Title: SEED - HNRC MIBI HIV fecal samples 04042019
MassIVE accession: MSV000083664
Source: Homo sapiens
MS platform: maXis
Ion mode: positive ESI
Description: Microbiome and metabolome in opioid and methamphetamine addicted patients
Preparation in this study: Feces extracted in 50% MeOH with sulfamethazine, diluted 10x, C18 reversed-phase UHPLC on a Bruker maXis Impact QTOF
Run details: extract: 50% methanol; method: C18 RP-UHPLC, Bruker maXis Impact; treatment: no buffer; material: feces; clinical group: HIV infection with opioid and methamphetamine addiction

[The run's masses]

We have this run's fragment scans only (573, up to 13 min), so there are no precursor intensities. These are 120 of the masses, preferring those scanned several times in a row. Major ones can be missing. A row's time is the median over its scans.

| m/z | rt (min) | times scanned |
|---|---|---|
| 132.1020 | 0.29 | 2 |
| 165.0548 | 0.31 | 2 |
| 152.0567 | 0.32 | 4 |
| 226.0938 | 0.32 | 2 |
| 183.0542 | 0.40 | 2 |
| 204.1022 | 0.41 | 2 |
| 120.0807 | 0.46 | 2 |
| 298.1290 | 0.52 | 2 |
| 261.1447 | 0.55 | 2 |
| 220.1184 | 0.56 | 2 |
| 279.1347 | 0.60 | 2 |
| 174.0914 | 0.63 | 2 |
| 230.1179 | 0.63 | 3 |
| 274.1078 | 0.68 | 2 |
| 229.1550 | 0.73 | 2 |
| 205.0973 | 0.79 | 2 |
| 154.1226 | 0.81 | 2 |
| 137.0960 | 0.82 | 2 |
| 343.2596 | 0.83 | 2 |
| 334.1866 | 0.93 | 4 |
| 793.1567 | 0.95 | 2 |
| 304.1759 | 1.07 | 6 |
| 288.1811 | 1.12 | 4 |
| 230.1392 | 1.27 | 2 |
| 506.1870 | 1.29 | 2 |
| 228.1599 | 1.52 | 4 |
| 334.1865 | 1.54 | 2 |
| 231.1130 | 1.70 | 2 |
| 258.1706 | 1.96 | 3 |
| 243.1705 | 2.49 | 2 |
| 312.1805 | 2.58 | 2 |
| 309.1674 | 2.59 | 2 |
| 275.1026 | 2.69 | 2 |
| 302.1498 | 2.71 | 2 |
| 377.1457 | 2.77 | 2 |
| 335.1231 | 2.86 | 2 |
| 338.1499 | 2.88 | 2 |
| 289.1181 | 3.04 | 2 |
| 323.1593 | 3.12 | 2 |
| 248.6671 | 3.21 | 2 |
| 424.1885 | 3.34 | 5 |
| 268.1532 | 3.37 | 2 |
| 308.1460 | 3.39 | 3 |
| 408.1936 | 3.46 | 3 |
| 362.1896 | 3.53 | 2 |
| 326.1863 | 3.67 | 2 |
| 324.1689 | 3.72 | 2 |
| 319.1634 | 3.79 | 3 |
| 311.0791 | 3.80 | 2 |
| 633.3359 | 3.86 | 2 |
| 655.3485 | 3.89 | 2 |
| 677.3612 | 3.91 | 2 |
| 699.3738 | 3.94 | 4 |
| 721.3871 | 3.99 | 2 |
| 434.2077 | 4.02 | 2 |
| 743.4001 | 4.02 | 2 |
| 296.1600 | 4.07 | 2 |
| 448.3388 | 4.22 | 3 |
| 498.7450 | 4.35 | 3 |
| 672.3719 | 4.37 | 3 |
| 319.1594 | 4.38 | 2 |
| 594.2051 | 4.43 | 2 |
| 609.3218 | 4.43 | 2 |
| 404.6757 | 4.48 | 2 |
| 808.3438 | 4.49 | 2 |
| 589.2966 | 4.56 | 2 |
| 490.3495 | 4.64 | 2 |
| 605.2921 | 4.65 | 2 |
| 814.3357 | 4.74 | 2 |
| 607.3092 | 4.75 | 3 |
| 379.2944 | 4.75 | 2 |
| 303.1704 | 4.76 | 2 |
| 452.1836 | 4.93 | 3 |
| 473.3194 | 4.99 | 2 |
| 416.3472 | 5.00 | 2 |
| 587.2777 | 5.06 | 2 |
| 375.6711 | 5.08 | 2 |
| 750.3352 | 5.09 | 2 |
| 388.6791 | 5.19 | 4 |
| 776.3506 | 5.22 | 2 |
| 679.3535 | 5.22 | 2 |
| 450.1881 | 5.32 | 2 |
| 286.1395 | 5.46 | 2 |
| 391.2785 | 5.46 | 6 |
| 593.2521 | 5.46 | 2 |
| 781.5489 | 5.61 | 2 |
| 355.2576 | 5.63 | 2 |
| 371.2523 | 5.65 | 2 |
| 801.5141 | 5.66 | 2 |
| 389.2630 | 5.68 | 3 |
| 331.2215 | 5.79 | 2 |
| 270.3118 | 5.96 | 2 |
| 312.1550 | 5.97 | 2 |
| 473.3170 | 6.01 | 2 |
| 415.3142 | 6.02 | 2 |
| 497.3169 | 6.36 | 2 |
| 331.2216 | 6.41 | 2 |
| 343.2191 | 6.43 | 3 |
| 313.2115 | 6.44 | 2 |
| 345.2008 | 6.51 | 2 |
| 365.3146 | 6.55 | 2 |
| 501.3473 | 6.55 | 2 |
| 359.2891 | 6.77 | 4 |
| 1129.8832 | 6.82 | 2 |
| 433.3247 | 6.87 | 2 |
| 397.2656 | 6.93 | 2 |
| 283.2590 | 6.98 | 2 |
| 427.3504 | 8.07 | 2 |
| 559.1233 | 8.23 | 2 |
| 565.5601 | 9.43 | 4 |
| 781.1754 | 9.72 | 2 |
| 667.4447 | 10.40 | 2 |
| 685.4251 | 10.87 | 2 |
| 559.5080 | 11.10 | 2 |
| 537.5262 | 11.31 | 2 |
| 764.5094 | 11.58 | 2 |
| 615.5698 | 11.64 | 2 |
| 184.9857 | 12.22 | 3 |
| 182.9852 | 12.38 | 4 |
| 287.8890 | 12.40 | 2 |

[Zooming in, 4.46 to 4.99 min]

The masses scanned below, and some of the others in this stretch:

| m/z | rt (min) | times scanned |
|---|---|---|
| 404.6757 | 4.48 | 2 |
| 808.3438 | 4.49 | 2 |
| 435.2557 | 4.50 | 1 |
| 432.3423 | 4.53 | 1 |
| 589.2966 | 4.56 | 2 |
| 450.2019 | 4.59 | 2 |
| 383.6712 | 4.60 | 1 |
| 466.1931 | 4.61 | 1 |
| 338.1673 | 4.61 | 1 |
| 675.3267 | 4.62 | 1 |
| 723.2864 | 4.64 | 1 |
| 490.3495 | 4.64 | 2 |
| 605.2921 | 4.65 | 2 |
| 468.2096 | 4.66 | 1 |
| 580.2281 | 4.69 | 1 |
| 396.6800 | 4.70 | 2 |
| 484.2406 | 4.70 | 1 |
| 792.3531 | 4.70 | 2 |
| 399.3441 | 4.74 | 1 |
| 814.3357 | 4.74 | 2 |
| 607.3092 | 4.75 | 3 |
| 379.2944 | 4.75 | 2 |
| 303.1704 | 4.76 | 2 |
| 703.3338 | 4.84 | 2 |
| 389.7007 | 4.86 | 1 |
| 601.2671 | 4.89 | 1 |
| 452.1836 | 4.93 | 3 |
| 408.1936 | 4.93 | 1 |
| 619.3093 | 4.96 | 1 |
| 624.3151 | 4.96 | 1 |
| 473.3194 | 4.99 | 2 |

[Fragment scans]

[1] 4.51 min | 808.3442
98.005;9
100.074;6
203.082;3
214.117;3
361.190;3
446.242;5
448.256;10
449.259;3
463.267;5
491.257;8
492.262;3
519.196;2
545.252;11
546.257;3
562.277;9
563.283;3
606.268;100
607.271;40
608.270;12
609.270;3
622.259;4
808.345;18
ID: Tentative composition C40H54N7O7S2+. This scan alone may not settle the call.
Peak formulas, by exact mass:
98.005 = C4H4NS+
808.345 = C40H54N7O7S2+ (precursor)
Candidates for C40H53N7O7S2 [M+H]+, with the chance of each:
CN(Cc1csc(C(C)(C)OO)n1)C(=O)NC(CCN1CCOCC1)C(=O)NC(CCC(Cc1ccccc1)NC(=O)OCc1cncs1)Cc1ccccc1 (in silico) (0.05)
CN(Cc1csc(C(C)(O)CO)n1)C(=O)NC(CCN1CCOCC1)C(=O)NC(CCC(Cc1ccccc1)NC(=O)OCc1cncs1)Cc1ccccc1 (in silico) (0.05)
something else (0.90)

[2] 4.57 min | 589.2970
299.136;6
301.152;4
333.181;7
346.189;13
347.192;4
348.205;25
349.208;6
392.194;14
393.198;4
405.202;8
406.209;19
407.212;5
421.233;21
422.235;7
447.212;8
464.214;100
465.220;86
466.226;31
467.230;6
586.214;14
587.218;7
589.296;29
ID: Ion C33H41N4O6+, likely [M+H]+ of C33H40N4O6; structure open.
Peak formulas, by exact mass:
333.181 = C18H25N2O4+
405.202 = C21H29N2O6+
421.233 = C22H33N2O6+
464.214 = C26H30N3O5+
465.220 = C30H29N2O3+
589.296 = C33H41N4O6+ (precursor)
Candidates for C33H40N4O6 [M+H]+, with the chance of each:
CC=C1C(=CC2=NC(=Cc3[nH]c(CC4NC(=O)C(CC)=C4C)c(C)c3CCC(=O)O)C(CCC(=O)O)=C2C)NC(=O)C1C (in silico) (0.13)
something else (0.87)

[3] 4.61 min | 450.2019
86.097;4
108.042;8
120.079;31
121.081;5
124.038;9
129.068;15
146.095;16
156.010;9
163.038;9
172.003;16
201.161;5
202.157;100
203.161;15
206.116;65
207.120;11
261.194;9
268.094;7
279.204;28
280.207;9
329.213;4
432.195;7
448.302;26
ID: Tentative composition C25H28N3O5+. This ion alone may not settle the call.
Peak formulas, by exact mass:
86.097 = C5H12N+
120.079 = C8H10N+
124.038 = C6H6NO2+
146.095 = C10H12N+
163.038 = C9H7O3+
202.157 = C14H20N+
206.116 = C12H16NO2+
268.094 = C11H14N3O5+
432.195 = C25H26N3O4+

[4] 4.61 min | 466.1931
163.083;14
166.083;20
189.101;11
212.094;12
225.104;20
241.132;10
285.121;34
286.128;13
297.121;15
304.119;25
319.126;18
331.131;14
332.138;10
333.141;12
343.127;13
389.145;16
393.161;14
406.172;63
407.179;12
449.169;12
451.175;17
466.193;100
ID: Ion C25H28N3O6+, likely [M+H]+ of C25H27N3O6; structure open. This scan alone may not settle the call.
Peak formulas, by exact mass:
189.101 = C11H13N2O+
225.104 = C14H13N2O+
286.128 = C13H20NO6+
304.119 = C16H18NO5+
319.126 = C16H19N2O5+
332.138 = C20H18N3O2+
333.141 = C24H17N2+
343.127 = C18H19N2O5+
449.169 = C25H25N2O6+
466.193 = C25H28N3O6+ (precursor)
Candidates for C25H27N3O6 [M+H]+, with the chance of each:
Uroerythrin, C=CC1=C(C)C(=O)N=C1C=c1[nH]c(=Cc2[nH]c(O)c(C)c2CCC(=O)O)c(CCC(=O)O)c1C (0.21)
C=CC1=C(C)C(=Cc2[nH]c(C=C3NC(=O)C(C)=C3CCC(=O)O)c(CCC(=O)O)c2C)NC1=O (0.18)
something else (0.61)

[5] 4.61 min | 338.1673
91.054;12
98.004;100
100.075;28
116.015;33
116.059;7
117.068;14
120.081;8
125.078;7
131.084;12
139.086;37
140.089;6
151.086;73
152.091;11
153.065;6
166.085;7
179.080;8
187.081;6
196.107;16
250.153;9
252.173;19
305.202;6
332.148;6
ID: By mass alone: 120.081 C8H10N+, 91.054 C7H7+. Formula: undetermined. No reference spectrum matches.

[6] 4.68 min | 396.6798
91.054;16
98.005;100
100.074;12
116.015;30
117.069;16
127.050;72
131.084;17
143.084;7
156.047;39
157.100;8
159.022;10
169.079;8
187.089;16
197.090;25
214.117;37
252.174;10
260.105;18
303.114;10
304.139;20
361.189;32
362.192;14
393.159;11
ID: By mass alone: 91.054 C7H7+. Possible markers: 91.054 (benzyl or tropylium). Formula: undetermined. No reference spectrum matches.

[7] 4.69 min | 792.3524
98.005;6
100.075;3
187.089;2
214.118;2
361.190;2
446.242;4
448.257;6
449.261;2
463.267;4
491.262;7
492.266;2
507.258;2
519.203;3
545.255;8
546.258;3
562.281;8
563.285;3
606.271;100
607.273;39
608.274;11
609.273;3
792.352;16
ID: [M+H]+ of C40H53N7O6S2; best candidate, uncertain: CN(Cc1csc(C(C)(C)O)n1)C(=O)NC(CCN1CCOCC1)C(=O)NC(CCC(Cc1ccccc1)NC(=O)OCc1cncs1)Cc1ccccc1. Class: Carboxylic acids and derivatives.
Peak formulas, by exact mass:
98.005 = C4H4NS+
792.352 = C40H54N7O6S2+ (precursor)
Candidates for C40H53N7O6S2 [M+H]+, with the chance of each:
CN(Cc1csc(C(C)(C)O)n1)C(=O)NC(CCN1CCOCC1)C(=O)NC(CCC(Cc1ccccc1)NC(=O)OCc1cncs1)Cc1ccccc1 (0.60)
CC(CO)c1nc(CN(C)C(=O)NC(CCN2CCOCC2)C(=O)NC(CCC(Cc2ccccc2)NC(=O)OCc2cncs2)Cc2ccccc2)cs1 (in silico) (0.04)
something else (0.36)

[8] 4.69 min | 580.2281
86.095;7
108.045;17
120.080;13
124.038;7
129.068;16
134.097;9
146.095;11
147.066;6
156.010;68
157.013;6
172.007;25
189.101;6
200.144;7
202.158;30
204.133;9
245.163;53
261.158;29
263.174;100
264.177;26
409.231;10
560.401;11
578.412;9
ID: Tentative composition C27H38N3O9S+.
Peak formulas, by exact mass:
108.045 = C6H6NO+
120.080 = C8H10N+
134.097 = C9H12N+
146.095 = C10H12N+
147.066 = C6H11O4+
156.010 = C6H6NO2S+
172.007 = C6H6NO3S+
189.101 = C11H13N2O+
200.144 = C14H18N+
202.158 = C14H20N+
204.133 = C8H18N3O3+
263.174 = C15H23N2O2+

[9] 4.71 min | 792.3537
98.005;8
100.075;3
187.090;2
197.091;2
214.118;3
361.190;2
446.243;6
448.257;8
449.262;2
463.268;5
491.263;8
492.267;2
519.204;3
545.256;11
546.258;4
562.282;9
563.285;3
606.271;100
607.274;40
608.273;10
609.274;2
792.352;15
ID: [M+H]+ of C40H53N7O6S2; best candidate, uncertain: CN(Cc1csc(C(C)(C)O)n1)C(=O)NC(CCN1CCOCC1)C(=O)NC(CCC(Cc1ccccc1)NC(=O)OCc1cncs1)Cc1ccccc1. Class: Carboxylic acids and derivatives.
Peak formulas, by exact mass:
98.005 = C4H4NS+
792.352 = C40H54N7O6S2+ (precursor)
Candidates for C40H53N7O6S2 [M+H]+, with the chance of each:
CN(Cc1csc(C(C)(C)O)n1)C(=O)NC(CCN1CCOCC1)C(=O)NC(CCC(Cc1ccccc1)NC(=O)OCc1cncs1)Cc1ccccc1 (0.60)
CC(CO)c1nc(CN(C)C(=O)NC(CCN2CCOCC2)C(=O)NC(CCC(Cc2ccccc2)NC(=O)OCc2cncs2)Cc2ccccc2)cs1 (in silico) (0.04)
something else (0.36)

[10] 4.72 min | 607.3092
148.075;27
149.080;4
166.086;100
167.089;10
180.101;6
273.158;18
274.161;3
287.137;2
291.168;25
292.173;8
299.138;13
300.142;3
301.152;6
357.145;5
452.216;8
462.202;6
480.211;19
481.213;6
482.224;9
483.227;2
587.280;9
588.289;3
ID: Ion C33H43N4O7+, likely [M+H]+ of C33H42N4O7; structure open. Class: Tetrapyrroles and derivatives. This scan alone may not settle the call.
Peak formulas, by exact mass:
148.075 = C9H10NO+
166.086 = C9H12NO2+
273.158 = C16H21N2O2+
299.138 = C17H19N2O3+
357.145 = C19H21N2O5+
452.216 = C25H30N3O5+
462.202 = C26H28N3O5+
480.211 = C26H30N3O6+
482.224 = C26H32N3O6+

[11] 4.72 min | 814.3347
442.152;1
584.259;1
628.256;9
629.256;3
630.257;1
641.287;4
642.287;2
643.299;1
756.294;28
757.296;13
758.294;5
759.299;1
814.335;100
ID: Elutes with scan 7, and together they fit one molecule, C40H53N7O6S2, as [M+H]+ there and [M+Na]+ here. [M+Na]+ of C40H53N7O6S2; best candidate, uncertain: CN(Cc1csc(C(C)(C)O)n1)C(=O)NC(CCN1CCOCC1)C(=O)NC(CCC(Cc1ccccc1)NC(=O)OCc1cncs1)Cc1ccccc1.
Candidates for C40H53N7O6S2 [M+Na]+, with the chance of each:
CN(Cc1csc(C(C)(C)O)n1)C(=O)NC(CCN1CCOCC1)C(=O)NC(CCC(Cc1ccccc1)NC(=O)OCc1cncs1)Cc1ccccc1 (0.70)
something else (0.30)

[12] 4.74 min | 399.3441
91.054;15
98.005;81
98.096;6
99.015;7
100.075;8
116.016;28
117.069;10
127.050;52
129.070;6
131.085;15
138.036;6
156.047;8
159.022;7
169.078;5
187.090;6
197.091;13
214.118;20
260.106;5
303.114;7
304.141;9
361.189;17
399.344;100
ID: By mass alone: 129.070 C10H9+, 98.096 C6H12N+. Formula: undetermined. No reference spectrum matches.

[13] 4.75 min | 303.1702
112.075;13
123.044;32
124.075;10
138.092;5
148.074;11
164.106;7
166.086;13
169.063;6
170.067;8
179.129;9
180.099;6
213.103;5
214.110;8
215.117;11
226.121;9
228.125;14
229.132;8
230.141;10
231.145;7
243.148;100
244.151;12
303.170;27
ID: Tentative composition C17H23N2O3+.
Peak formulas, by exact mass:
112.075 = C6H10NO+
123.044 = C7H7O2+
124.075 = C7H10NO+
138.092 = C8H12NO+
148.074 = C9H10NO+
164.106 = C10H14NO+
166.086 = C9H12NO2+
213.103 = C13H13N2O+
215.117 = C13H15N2O+
226.121 = C15H16NO+
229.132 = C14H17N2O+
243.148 = C15H19N2O+
303.170 = C17H23N2O3+ (precursor)

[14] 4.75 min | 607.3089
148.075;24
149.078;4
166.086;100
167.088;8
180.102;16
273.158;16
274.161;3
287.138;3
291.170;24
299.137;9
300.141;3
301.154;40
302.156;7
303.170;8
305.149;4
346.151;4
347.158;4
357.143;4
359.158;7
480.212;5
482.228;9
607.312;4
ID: Ion C33H43N4O7+, likely [M+H]+ of C33H42N4O7; structure open.
Peak formulas, by exact mass:
148.075 = C9H10NO+
166.086 = C9H12NO2+
180.102 = C10H14NO2+
291.170 = C16H23N2O3+
301.154 = C17H21N2O3+
303.170 = C17H23N2O3+
305.149 = C16H21N2O4+
480.212 = C26H30N3O6+
482.228 = C26H32N3O6+
607.312 = C33H43N4O7+ (precursor)

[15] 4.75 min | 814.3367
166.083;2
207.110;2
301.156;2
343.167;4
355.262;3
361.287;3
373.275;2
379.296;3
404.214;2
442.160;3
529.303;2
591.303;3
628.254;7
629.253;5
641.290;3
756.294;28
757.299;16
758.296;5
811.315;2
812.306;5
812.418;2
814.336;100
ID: Elutes with scan 7, and the two masses fit one molecule, C40H53N7O6S2, as [M+H]+ there and [M+Na]+ here. [M+Na]+ of C40H53N7O6S2; best candidate, uncertain: CN(Cc1csc(C(C)(C)O)n1)C(=O)NC(CCN1CCOCC1)C(=O)NC(CCC(Cc1ccccc1)NC(=O)OCc1cncs1)Cc1ccccc1. This scan alone may not settle the call.
Candidates for C40H53N7O6S2 [M+Na]+, with the chance of each:
CN(Cc1csc(C(C)(C)O)n1)C(=O)NC(CCN1CCOCC1)C(=O)NC(CCC(Cc1ccccc1)NC(=O)OCc1cncs1)Cc1ccccc1 (0.64)
something else (0.36)

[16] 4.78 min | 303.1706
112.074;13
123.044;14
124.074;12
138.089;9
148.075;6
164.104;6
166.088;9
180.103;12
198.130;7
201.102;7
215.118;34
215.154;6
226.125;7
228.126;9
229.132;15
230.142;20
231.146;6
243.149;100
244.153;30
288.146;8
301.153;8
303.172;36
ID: Tentatively CCC1=C(C)C(=O)NC1=Cc1[nH]c(C)c(CCC(=O)O)c1C or a related isomer (C17H22N2O3, [M+H]+).
Peak formulas, by exact mass:
112.074 = C6H10NO+
123.044 = C7H7O2+
124.074 = C7H10NO+
148.075 = C9H10NO+
166.088 = C9H12NO2+
180.103 = C10H14NO2+
201.102 = C12H13N2O+
215.118 = C13H15N2O+
215.154 = C14H19N2+
229.132 = C14H17N2O+
243.149 = C15H19N2O+
303.172 = C17H23N2O3+ (precursor)
Candidates for C17H22N2O3 [M+H]+, with the chance of each:
CCC1=C(C)C(=O)NC1=Cc1[nH]c(C)c(CCC(=O)O)c1C (0.20)
CCC1=C(CC)C(=Cc2[nH]cc(CCC(=O)O)c2C)NC1=O (0.04)
CCC1=C(C)C(=O)NC1=Cc1cc(C)c(CCCC(=O)O)[nH]1 (0.03)
something else (0.73)

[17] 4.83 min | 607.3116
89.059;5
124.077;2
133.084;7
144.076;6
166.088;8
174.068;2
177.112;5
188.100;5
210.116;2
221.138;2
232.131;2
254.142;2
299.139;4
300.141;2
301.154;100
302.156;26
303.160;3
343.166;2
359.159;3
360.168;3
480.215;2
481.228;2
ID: Ion C33H43N4O7+, likely [M+H]+ of C33H42N4O7; structure open. Class: Tetrapyrroles and derivatives.
Peak formulas, by exact mass:
144.076 = C5H10N3O2+
299.139 = C17H19N2O3+
301.154 = C17H21N2O3+
Candidates for C33H42N4O7 [M+H]+, with the chance of each:
C=CC1=C(C)C(Cc2[nH]c(Cc3[nH]c(C=C4NC(=O)C(C)C4CCO)c(C)c3CCC(=O)O)c(CCC(=O)O)c2C)NC1=O (0.08)
CC=C1C(=O)NC(Cc2[nH]c(Cc3[nH]c(C=C4NC(=O)C(C)C4CC)c(C)c3CCC(=O)O)c(CCC(=O)O)c2C)C1=CO (0.05)
C=CC1=C(C)C(Cc2[nH]c(Cc3[nH]c(CC4NC(=O)C(C)=C4C(C)O)c(C)c3CCC(=O)O)c(CCC(=O)O)c2C)NC1=O (in silico) (0.03)
something else (0.84)

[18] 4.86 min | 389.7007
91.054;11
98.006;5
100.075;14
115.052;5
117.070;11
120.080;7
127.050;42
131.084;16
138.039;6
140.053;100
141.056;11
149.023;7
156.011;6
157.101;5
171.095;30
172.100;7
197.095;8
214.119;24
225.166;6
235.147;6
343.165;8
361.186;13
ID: By mass alone: 117.070 C9H9+, 91.054 C7H7+. Formula: undetermined. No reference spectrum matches.

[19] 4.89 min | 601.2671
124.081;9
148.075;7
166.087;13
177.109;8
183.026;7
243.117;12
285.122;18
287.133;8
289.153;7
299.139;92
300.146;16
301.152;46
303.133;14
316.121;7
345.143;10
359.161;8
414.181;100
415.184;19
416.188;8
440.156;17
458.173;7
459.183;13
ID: Tentative composition C33H37N4O7+. This scan alone may not settle the call.
Peak formulas, by exact mass:
148.075 = C9H10NO+
166.087 = C9H12NO2+
183.026 = C3H7N2O7+
285.122 = C16H17N2O3+
287.133 = C11H19N4O5+
289.153 = C16H21N2O3+
299.139 = C17H19N2O3+
300.146 = C14H22NO6+
303.133 = C16H19N2O4+
359.161 = C19H23N2O5+
414.181 = C25H24N3O3+

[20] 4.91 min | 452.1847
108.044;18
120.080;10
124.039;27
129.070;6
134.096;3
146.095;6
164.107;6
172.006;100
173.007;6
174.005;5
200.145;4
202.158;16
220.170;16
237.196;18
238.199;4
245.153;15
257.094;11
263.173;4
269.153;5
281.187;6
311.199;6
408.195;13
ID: Tentative composition C21H30N3O6S+.
Peak formulas, by exact mass:
108.044 = C6H6NO+
120.080 = C8H10N+
124.039 = C6H6NO2+
129.070 = C10H9+
164.107 = C10H14NO+
172.006 = C6H6NO3S+
174.005 = C2H8NO6S+
202.158 = C14H20N+
220.170 = C14H22NO+
237.196 = C14H25N2O+
245.153 = C16H21O2+
281.187 = C15H25N2O3+
408.195 = C20H30N3O4S+

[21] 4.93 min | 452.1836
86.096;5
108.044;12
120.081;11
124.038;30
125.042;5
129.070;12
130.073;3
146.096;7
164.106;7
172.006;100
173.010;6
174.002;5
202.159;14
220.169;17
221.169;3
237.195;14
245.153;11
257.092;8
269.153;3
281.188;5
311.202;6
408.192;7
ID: Tentative composition C21H30N3O6S+.
Peak formulas, by exact mass:
86.096 = C5H12N+
108.044 = C6H6NO+
120.081 = C8H10N+
124.038 = C6H6NO2+
129.070 = C10H9+
146.096 = C10H12N+
164.106 = C10H14NO+
172.006 = C6H6NO3S+
174.002 = C5H4NO6+
202.159 = C14H20N+
220.169 = C14H22NO+
237.195 = C14H25N2O+
245.153 = C16H21O2+
257.092 = C14H13N2O3+
408.192 = C20H30N3O4S+

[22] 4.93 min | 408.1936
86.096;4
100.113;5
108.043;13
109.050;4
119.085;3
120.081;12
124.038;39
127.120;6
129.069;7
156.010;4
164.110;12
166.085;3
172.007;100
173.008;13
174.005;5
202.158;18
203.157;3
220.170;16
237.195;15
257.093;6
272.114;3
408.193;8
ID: Tentatively CC(C)CN(CC(O)C(N)Cc1ccccc1)S(=O)(=O)c1ccc(N)c(O)c1 or a related isomer (C20H29N3O4S, [M+H]+). Class: Benzene and substituted derivatives.
Peak formulas, by exact mass:
86.096 = C5H12N+
100.113 = C6H14N+
108.043 = C6H6NO+
120.081 = C8H10N+
129.069 = C10H9+
164.110 = C7H18NOS+
172.007 = C6H6NO3S+
202.158 = C14H20N+
220.170 = C14H22NO+
237.195 = C14H25N2O+
257.093 = C14H13N2O3+
408.193 = C20H30N3O4S+ (precursor)
Candidates for C20H29N3O4S [M+H]+, with the chance of each:
CC(C)CN(CC(O)C(N)Cc1ccccc1)S(=O)(=O)c1ccc(N)c(O)c1 (0.27)
CC(C)CN(CC(O)C(N)Cc1ccccc1)S(=O)(=O)c1ccc(O)c(N)c1 (0.11)
CC(C)CN(CC(O)C(N)Cc1ccccc1)S(=O)(=O)c1ccc(NO)cc1 (0.04)
something else (0.58)

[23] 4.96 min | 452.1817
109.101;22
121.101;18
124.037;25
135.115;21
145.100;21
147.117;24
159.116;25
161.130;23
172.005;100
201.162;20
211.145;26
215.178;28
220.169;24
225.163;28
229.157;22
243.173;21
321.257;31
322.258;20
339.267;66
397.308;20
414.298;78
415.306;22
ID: By mass alone: 147.117 C11H15+, 109.101 C8H13+. Formula: undetermined. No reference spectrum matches.

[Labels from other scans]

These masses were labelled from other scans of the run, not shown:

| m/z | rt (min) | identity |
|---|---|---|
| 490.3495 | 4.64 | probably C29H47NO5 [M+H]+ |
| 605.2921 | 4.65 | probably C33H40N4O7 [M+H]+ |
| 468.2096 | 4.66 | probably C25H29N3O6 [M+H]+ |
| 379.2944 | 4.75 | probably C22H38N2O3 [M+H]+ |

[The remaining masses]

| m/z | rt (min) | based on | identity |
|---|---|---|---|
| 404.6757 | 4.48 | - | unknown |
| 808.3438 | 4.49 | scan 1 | tentatively C40H54N7O7S2+ |
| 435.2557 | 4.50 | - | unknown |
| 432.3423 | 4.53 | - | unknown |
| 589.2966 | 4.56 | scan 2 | probably C33H40N4O6 [M+H]+ |
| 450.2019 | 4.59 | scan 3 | tentatively C25H28N3O5+ |
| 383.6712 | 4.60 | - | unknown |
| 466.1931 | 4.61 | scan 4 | probably C25H27N3O6 [M+H]+ |
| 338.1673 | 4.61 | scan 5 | unknown |
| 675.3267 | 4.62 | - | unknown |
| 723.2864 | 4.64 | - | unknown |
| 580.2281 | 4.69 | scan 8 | tentatively C27H38N3O9S+ |
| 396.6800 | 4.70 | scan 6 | unknown |
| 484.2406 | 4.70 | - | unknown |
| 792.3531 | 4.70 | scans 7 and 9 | tentatively CN(Cc1csc(C(C)(C)O)n1)C(=O)NC(CCN1CCOCC1)C(=O)NC(CCC(Cc1ccccc1)NC(=O)OCc1cncs1)Cc1ccccc1, C40H53N7O6S2 [M+H]+ |
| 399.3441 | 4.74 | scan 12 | unknown |
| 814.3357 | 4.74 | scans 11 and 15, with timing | probably [M+Na]+ of the molecule that gives 792.3531 (C40H53N7O6S2) |
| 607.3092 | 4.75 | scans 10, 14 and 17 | probably C33H42N4O7 [M+H]+ |
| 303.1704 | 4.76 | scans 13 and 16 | tentatively CCC1=C(C)C(=O)NC1=Cc1[nH]c(C)c(CCC(=O)O)c1C or an isomer, C17H22N2O3 [M+H]+ |
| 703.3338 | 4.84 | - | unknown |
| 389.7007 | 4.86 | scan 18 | unknown |
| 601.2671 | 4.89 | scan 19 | tentatively C33H37N4O7+ |
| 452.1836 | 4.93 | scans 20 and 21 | tentatively C21H30N3O6S+ |
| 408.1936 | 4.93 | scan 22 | tentatively CC(C)CN(CC(O)C(N)Cc1ccccc1)S(=O)(=O)c1ccc(N)c(O)c1 or an isomer, C20H29N3O4S [M+H]+ |
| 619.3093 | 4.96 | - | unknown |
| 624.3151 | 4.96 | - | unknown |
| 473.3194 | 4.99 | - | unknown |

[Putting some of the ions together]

- At 4.70 min, 2 masses probably come from one molecule, tentatively CN(Cc1csc(C(C)(C)O)n1)C(=O)NC(CCN1CCOCC1)C(=O)NC(CCC(Cc1ccccc1)NC(=O)OCc1cncs1)Cc1ccccc1 (C40H53N7O6S2): 792.3531 [M+H]+ and 814.3357 [M+Na]+.